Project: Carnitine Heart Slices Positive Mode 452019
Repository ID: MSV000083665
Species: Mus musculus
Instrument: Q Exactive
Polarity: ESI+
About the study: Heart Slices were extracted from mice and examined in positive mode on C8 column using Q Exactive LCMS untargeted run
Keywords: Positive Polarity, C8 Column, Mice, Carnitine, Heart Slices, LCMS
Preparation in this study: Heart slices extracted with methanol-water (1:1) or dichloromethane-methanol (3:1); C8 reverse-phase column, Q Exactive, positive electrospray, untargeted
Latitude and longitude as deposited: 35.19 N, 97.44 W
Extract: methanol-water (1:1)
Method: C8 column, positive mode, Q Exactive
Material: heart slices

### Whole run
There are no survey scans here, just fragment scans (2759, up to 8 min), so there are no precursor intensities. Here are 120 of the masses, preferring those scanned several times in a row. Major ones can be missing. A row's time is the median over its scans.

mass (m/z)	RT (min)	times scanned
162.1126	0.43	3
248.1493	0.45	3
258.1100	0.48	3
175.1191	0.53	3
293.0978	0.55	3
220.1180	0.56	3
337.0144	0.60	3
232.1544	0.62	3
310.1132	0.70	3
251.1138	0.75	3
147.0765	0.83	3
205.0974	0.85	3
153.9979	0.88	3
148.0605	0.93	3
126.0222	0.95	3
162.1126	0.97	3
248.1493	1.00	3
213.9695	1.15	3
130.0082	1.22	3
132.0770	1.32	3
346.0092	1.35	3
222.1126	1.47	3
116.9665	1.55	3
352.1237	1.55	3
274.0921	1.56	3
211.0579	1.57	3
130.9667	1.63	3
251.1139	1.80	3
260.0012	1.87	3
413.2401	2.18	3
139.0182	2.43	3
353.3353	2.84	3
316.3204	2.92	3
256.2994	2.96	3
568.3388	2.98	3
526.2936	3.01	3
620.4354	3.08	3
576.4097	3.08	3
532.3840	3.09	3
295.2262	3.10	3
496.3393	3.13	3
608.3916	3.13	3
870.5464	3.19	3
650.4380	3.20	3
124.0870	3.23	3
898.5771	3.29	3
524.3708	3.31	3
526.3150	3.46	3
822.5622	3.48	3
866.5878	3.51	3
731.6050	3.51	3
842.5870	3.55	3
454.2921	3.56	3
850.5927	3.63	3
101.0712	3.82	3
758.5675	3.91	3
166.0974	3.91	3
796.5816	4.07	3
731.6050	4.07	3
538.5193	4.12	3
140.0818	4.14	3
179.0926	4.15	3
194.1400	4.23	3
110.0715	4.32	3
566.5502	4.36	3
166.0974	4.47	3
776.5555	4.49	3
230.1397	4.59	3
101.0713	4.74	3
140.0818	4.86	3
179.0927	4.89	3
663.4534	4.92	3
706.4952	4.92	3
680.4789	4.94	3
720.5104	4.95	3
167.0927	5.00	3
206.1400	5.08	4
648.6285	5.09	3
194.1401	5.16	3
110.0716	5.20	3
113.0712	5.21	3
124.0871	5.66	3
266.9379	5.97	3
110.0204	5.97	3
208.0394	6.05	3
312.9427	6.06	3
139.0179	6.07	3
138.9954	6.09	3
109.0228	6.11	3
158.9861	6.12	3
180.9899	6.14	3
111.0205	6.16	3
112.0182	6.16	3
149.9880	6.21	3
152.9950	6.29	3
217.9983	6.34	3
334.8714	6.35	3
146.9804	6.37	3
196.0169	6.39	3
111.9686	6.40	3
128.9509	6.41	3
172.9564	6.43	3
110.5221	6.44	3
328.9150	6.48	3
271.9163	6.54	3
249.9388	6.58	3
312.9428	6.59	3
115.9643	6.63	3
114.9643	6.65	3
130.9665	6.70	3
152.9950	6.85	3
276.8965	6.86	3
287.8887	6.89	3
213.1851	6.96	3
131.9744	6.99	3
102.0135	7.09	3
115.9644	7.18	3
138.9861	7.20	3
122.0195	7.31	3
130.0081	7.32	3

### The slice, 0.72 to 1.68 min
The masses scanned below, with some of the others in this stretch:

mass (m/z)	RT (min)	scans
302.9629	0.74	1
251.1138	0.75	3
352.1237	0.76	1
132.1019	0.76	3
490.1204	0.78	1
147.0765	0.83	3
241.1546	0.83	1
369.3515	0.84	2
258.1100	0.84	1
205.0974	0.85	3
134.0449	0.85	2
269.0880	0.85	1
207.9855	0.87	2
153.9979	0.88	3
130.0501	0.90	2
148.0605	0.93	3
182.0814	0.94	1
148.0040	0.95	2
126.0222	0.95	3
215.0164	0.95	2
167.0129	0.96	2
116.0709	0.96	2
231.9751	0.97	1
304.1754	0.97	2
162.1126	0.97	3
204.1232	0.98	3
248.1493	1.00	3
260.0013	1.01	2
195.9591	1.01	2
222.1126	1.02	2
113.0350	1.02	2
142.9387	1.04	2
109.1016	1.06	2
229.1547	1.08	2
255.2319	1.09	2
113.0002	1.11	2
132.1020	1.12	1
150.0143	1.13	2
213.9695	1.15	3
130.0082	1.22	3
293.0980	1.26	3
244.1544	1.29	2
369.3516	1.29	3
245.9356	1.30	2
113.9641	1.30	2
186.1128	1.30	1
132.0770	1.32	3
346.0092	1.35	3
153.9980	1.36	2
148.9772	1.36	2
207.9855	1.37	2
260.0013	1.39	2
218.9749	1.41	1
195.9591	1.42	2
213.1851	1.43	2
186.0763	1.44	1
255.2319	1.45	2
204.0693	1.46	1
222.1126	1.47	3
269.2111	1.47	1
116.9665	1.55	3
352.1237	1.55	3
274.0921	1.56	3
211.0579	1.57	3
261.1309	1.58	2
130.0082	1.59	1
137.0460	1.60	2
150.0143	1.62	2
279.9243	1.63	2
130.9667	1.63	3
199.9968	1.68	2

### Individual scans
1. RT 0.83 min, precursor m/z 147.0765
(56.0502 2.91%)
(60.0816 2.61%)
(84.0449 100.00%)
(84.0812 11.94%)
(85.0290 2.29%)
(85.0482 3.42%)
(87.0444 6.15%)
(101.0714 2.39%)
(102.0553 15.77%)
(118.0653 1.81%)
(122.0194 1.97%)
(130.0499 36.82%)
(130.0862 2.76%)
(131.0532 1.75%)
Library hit: Glutamine; C5H10N2O3; [M+H]+; C(=O)(O)C(N)CCC(=N)O.

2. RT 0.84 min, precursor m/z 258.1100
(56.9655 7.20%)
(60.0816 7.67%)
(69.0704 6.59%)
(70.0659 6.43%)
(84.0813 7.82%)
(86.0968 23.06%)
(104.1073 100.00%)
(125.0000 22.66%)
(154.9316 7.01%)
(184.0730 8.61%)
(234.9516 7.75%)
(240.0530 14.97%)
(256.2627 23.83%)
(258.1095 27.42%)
Composition C8H21NO6P+; not identified further. (p = 0.94)

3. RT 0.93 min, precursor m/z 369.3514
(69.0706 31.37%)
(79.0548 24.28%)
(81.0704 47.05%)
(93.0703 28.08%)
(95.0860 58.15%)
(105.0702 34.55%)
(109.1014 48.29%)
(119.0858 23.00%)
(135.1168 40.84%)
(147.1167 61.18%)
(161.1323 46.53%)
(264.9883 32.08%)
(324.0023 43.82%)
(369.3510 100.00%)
The ion is best explained as C27H45+.

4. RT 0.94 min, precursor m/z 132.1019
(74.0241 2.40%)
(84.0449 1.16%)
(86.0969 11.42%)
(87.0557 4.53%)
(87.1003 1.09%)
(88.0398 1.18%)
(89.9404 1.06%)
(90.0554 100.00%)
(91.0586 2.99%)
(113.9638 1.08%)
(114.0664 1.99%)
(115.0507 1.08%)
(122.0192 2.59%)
C6H14NO2+; most likely C6H13NO2 as [M+H]+. No structure assigned. (p = 0.99). Likely class: Carboxylic acids and derivatives.
Structure candidates for C6H13NO2 [M+H]+, most likely first:
- 2-(propan-2-ylamino)propanoic acid, CC(C)NC(C)C(=O)O: 6%
- Leucine, CC(C)CC(N)C(=O)O: 5%
- something else: 89%

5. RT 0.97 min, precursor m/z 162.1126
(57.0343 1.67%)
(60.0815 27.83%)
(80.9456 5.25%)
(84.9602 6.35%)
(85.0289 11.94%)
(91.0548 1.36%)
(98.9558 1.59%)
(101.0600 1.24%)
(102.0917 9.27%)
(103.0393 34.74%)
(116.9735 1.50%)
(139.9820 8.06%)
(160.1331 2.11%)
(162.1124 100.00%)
Formula C7H15NO3, ion [M+H]+. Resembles Carnitine (C[N+](C)(C)CC(O)CC(=O)[O-]) but not peak for peak; possibly an isomer. Class: Organic nitrogen compounds > Organonitrogen compounds.

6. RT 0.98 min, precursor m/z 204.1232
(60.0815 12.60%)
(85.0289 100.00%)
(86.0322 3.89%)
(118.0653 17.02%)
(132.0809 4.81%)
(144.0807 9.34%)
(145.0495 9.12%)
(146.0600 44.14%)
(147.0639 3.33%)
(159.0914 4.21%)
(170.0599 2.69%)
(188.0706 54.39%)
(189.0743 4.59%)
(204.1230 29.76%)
Fragment formulas: 145.0495 C6H9O4+, 118.0653 C8H8N+, 85.0289 C4H5O2+, 60.0815 C3H10N+. Composition C9H18NO4+; not identified further. (p = 0.99)

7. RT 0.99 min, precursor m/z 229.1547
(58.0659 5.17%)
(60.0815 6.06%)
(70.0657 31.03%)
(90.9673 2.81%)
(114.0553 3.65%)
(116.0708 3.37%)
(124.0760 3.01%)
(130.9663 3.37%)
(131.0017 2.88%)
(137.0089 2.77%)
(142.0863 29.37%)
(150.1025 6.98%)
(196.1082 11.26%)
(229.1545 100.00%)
Fragments: 142.0863 C7H12NO2+, 70.0657 C4H8N+. Composition C11H21N2O3+; not identified further. (p = 0.99)

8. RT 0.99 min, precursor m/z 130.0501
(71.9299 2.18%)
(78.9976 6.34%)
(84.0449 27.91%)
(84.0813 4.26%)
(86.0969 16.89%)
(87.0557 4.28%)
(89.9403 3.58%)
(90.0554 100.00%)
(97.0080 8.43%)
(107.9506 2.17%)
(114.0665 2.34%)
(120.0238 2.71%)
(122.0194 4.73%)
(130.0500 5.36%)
Appears at about the same time as scan 1, and the two masses fit one molecule, C5H10N2O3, as [M+H]+ there and [M+H-NH3]+ here. That would make the ion C5H8NO3+.
Structure candidates for C5H7NO3 [M+H]+, most likely first:
- Pyroglutamic acid, O=C1CCC(C(=O)O)N1: 13%
- something else: 87%

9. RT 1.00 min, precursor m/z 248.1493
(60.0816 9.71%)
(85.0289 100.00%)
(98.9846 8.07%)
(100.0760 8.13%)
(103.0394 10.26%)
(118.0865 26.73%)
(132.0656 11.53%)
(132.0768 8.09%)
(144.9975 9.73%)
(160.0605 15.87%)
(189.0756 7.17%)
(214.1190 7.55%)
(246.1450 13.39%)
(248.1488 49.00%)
Level 3: CAR 4:0;O | C11H21NO5 | [M+H]+. Only the carbons, unsaturation and extra oxygens of the chain are known.

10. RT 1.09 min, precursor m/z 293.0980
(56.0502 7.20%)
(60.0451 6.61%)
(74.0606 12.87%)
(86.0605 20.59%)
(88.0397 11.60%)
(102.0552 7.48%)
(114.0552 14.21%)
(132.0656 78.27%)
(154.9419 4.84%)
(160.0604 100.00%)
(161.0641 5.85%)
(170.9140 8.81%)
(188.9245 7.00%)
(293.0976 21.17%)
Assigned ions: 160.0604 C6H10NO4+, 132.0656 C5H10NO3+. EDTA, C10H16N2O8, [M+H]+, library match (level 2). SMILES O=C(O)CN(CCN(CC(=O)O)CC(=O)O)CC(=O)O

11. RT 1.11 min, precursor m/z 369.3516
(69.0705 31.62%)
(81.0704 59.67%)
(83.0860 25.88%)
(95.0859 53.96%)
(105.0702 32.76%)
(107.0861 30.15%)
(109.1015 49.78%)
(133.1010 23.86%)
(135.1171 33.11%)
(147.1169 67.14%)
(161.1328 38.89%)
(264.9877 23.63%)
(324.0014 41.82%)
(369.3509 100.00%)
Fragment formulas: 147.1169 C11H15+, 81.0704 C6H9+. Level 4: C27H45+.

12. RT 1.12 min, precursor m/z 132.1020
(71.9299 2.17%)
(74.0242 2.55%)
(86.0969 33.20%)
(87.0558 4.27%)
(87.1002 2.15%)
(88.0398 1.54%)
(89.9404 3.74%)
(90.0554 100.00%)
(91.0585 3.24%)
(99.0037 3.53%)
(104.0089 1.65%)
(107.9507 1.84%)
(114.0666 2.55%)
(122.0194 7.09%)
Peaks explained: 90.0554 C3H8NO2+, 86.0969 C5H12N+. C6H14NO2+; most likely C6H13NO2 as [M+H]+. No structure assigned. (p = 0.97). Likely class: Carboxylic acids and derivatives.
Structure candidates for C6H13NO2 [M+H]+, most likely first:
- 2-(propan-2-ylamino)propanoic acid, CC(C)NC(C)C(=O)O: 5%
- Leucine, CC(C)CC(N)C(=O)O: 5%
- something else: 90%

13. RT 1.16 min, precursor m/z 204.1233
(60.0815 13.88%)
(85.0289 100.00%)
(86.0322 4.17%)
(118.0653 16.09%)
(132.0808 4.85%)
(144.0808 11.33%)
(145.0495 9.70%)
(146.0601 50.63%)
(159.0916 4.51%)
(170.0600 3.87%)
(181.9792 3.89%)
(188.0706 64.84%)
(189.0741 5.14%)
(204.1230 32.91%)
Composition C9H18NO4+; not identified further. (p = 0.99)

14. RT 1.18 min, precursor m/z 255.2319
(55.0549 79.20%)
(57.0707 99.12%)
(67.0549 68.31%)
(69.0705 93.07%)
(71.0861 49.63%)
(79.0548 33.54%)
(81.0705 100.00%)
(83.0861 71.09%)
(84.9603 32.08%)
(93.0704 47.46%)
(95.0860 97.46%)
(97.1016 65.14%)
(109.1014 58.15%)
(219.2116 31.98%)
Composition C16H31O2+; not identified further. (p = 1.00) Likely class: Fatty Acyls.

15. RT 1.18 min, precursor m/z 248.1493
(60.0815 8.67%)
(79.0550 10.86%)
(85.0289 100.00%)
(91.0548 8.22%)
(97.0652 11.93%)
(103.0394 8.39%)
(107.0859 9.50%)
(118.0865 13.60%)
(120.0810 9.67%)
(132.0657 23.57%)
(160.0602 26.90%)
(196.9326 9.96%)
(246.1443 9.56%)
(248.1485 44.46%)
Fragments: 160.0602 C6H10NO4+, 132.0657 C5H10NO3+, 85.0289 C4H5O2+. Lipid: CAR 4:0;O (C11H21NO5, [M+H]+).

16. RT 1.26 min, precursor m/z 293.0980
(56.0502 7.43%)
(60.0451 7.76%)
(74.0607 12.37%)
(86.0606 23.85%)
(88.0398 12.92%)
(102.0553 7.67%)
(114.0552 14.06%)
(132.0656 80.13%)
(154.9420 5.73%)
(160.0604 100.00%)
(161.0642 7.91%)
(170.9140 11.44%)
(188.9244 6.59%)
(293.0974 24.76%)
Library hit: EDTA; C10H16N2O8; [M+H]+; O=C(O)CN(CCN(CC(=O)O)CC(=O)O)CC(=O)O. (Organic acids and derivatives > Carboxylic acids and derivatives)

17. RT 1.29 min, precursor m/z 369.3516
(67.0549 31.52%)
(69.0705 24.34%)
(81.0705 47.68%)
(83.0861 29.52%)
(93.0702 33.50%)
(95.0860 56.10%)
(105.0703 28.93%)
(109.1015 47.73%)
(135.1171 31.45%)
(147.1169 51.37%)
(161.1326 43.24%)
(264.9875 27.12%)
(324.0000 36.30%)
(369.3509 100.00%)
Level 4: C27H45+.

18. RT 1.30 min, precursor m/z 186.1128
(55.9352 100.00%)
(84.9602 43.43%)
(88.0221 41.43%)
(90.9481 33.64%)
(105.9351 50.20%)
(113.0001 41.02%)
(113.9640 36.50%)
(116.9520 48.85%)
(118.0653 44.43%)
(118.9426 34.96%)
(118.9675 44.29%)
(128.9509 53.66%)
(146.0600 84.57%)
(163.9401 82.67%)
Composition C9H16NO3+; not identified further. This ion alone may not settle the call. Much of the strong signal is not assigned to this ion.

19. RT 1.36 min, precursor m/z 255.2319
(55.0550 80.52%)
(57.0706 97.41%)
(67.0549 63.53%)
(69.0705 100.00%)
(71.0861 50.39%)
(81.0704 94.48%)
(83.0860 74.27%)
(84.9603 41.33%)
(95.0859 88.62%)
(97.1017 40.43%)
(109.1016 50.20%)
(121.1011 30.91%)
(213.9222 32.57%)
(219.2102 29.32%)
Peaks explained: 95.0859 C7H11+, 83.0860 C6H11+, 81.0704 C6H9+, 69.0705 C5H9+, 57.0706 C4H9+, 55.0550 C4H7+. Composition C16H31O2+; not identified further. (p = 1.00)

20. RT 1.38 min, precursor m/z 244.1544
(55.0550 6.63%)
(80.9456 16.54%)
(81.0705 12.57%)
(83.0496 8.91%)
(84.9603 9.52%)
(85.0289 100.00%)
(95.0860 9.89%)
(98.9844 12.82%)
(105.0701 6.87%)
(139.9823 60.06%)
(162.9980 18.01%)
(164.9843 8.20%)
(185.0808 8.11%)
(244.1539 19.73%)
Lipid: CAR 5:1 (C12H21NO4, [M+H]+). Double-bond position and branching are not determined.

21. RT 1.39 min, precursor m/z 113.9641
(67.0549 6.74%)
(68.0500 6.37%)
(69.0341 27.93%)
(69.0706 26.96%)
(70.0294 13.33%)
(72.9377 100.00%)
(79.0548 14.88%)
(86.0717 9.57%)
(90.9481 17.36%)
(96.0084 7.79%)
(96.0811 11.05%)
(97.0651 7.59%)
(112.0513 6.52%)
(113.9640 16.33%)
Likely iron adduct ion: FeC2H4NO+. This scan alone may not settle the call. (p = 0.95)

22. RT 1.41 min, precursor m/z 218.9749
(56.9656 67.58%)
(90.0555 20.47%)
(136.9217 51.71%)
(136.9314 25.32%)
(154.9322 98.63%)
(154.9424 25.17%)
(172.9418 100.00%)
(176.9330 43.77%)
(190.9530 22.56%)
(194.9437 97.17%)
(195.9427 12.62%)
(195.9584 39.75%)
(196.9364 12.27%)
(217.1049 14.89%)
Reads as inorganic or metal-containing ion. (p = 0.80)

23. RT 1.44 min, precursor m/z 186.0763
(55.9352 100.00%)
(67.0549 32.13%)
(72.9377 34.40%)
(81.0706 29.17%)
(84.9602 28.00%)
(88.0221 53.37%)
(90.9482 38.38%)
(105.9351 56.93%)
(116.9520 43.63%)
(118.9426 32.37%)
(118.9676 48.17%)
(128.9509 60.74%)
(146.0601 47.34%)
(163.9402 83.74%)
Ion formula probably C8H12NO4+. The call may need more than this one scan. Much of the strong signal is not assigned to this ion.

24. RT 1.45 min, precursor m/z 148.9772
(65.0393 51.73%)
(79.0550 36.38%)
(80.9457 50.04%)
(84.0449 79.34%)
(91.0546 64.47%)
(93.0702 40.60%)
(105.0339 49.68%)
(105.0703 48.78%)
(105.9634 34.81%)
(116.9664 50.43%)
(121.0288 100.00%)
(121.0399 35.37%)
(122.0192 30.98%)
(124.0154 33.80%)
Unassigned.

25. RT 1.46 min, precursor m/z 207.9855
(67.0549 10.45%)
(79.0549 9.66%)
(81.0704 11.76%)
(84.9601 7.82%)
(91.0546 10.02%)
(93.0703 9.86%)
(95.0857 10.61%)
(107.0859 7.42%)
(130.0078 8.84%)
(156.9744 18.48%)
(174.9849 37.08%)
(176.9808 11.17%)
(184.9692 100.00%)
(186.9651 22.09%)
Unassigned.

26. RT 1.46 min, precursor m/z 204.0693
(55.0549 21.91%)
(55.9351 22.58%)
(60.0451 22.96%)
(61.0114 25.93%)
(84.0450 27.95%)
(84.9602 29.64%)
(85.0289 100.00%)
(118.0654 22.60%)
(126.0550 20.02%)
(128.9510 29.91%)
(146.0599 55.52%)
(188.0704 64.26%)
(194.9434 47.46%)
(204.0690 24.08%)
By mass alone: 85.0289 C4H5O2+, 84.0450 C4H6NO+, 60.0451 C2H6NO+, 55.0549 C4H7+. Possible markers: 84.0450 (glutamate or glutamine fragment).

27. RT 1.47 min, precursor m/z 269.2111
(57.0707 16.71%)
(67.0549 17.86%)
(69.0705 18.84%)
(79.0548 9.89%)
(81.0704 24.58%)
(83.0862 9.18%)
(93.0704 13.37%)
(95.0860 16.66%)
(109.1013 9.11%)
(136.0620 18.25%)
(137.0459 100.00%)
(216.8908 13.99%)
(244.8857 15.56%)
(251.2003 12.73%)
Composition C16H29O3+; not identified further. Much of the strong signal is not assigned to this ion.

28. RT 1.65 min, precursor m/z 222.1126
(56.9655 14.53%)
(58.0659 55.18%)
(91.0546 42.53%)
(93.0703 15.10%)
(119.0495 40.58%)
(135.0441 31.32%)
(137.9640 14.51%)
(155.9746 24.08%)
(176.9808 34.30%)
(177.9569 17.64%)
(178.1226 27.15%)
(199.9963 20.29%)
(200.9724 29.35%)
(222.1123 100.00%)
Fragments: 135.0441 C8H7O2+, 119.0495 C8H7O+, 91.0546 C7H7+, 58.0659 C3H8N+. Composition C12H16NO3+; not identified further. (p = 0.96)

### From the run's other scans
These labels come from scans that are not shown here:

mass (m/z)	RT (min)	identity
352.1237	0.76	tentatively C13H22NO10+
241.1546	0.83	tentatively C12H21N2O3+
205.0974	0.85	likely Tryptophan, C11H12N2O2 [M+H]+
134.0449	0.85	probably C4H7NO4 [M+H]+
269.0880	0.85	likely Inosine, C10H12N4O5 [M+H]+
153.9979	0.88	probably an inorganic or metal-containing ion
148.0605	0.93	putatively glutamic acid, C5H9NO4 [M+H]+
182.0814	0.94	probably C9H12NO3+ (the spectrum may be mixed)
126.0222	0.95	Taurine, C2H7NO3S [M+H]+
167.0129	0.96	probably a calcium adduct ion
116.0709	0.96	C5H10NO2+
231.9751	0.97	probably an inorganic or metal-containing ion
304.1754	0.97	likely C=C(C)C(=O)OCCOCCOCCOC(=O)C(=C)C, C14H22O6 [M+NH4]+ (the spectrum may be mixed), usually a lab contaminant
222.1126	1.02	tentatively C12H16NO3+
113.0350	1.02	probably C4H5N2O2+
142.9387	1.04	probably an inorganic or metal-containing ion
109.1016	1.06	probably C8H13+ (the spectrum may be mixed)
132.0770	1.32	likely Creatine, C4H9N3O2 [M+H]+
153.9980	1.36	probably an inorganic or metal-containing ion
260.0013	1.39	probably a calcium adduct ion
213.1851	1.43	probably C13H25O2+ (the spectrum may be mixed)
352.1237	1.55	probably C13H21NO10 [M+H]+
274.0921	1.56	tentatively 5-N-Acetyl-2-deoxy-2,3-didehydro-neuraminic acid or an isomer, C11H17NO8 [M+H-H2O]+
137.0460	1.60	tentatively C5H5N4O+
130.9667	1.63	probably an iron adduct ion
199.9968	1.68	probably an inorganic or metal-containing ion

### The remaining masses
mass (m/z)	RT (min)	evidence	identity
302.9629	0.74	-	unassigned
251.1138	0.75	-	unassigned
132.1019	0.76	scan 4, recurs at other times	probably C6H13NO2 [M+H]+ (perhaps background, or a peak's tail)
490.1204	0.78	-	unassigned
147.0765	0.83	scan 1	putatively Glutamine, C5H10N2O3 [M+H]+
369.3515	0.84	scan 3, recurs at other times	C27H45+ (perhaps background, or a peak's tail)
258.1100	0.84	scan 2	C8H21NO6P+
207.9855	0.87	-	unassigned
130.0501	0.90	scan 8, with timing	probably [M+H-NH3]+ of the molecule that gives 147.0765 (putatively Glutamine)
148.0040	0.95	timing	probably [M+Na]+ of the molecule that gives 126.0222 (Taurine)
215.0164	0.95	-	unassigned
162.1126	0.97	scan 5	tentatively Carnitine or an isomer, C7H15NO3 [M+H]+
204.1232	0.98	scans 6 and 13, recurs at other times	C9H18NO4+ (perhaps background, or a peak's tail)
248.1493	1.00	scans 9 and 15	CAR 4:0;O, C11H21NO5 [M+H]+
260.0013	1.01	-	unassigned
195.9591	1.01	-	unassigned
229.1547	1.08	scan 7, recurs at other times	C11H21N2O3+ (perhaps background, or a peak's tail)
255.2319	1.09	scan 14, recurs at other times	C16H31O2+ (perhaps background, or a peak's tail)
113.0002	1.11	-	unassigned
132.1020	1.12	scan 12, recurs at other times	probably C6H13NO2 [M+H]+ (perhaps background, or a peak's tail)
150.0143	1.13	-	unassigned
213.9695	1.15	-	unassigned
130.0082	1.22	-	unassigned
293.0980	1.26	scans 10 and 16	putatively EDTA, C10H16N2O8 [M+H]+, usually a lab contaminant
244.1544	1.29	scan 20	CAR 5:1, C12H21NO4 [M+H]+
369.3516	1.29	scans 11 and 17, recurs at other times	C27H45+ (perhaps background, or a peak's tail)
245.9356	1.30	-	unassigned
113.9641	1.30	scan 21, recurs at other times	probably an iron adduct ion (perhaps background, or a peak's tail)
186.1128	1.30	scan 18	probably C9H16NO3+ (the spectrum may be mixed)
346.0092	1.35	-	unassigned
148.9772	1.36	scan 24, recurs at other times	unassigned (perhaps background, or a peak's tail)
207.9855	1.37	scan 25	unassigned
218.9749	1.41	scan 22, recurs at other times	probably an inorganic or metal-containing ion (perhaps background, or a peak's tail)
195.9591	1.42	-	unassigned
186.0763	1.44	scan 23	tentatively C8H12NO4+ (the spectrum may be mixed)
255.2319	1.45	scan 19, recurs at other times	C16H31O2+ (perhaps background, or a peak's tail)
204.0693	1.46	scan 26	unassigned
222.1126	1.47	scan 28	C12H16NO3+
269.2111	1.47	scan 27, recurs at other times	probably C16H29O3+ (the spectrum may be mixed) (perhaps background, or a peak's tail)
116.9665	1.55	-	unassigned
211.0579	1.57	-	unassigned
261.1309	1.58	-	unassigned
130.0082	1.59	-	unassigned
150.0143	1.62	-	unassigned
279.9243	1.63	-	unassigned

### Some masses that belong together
- At 0.83 min, 2 masses probably come from one molecule, putatively Glutamine (C5H10N2O3): 147.0765 [M+H]+ and 130.0501 [M+H-NH3]+.
- At 0.95 min, 2 masses probably come from one molecule, Taurine (C2H7NO3S): 126.0222 [M+H]+ and 148.0040 [M+Na]+.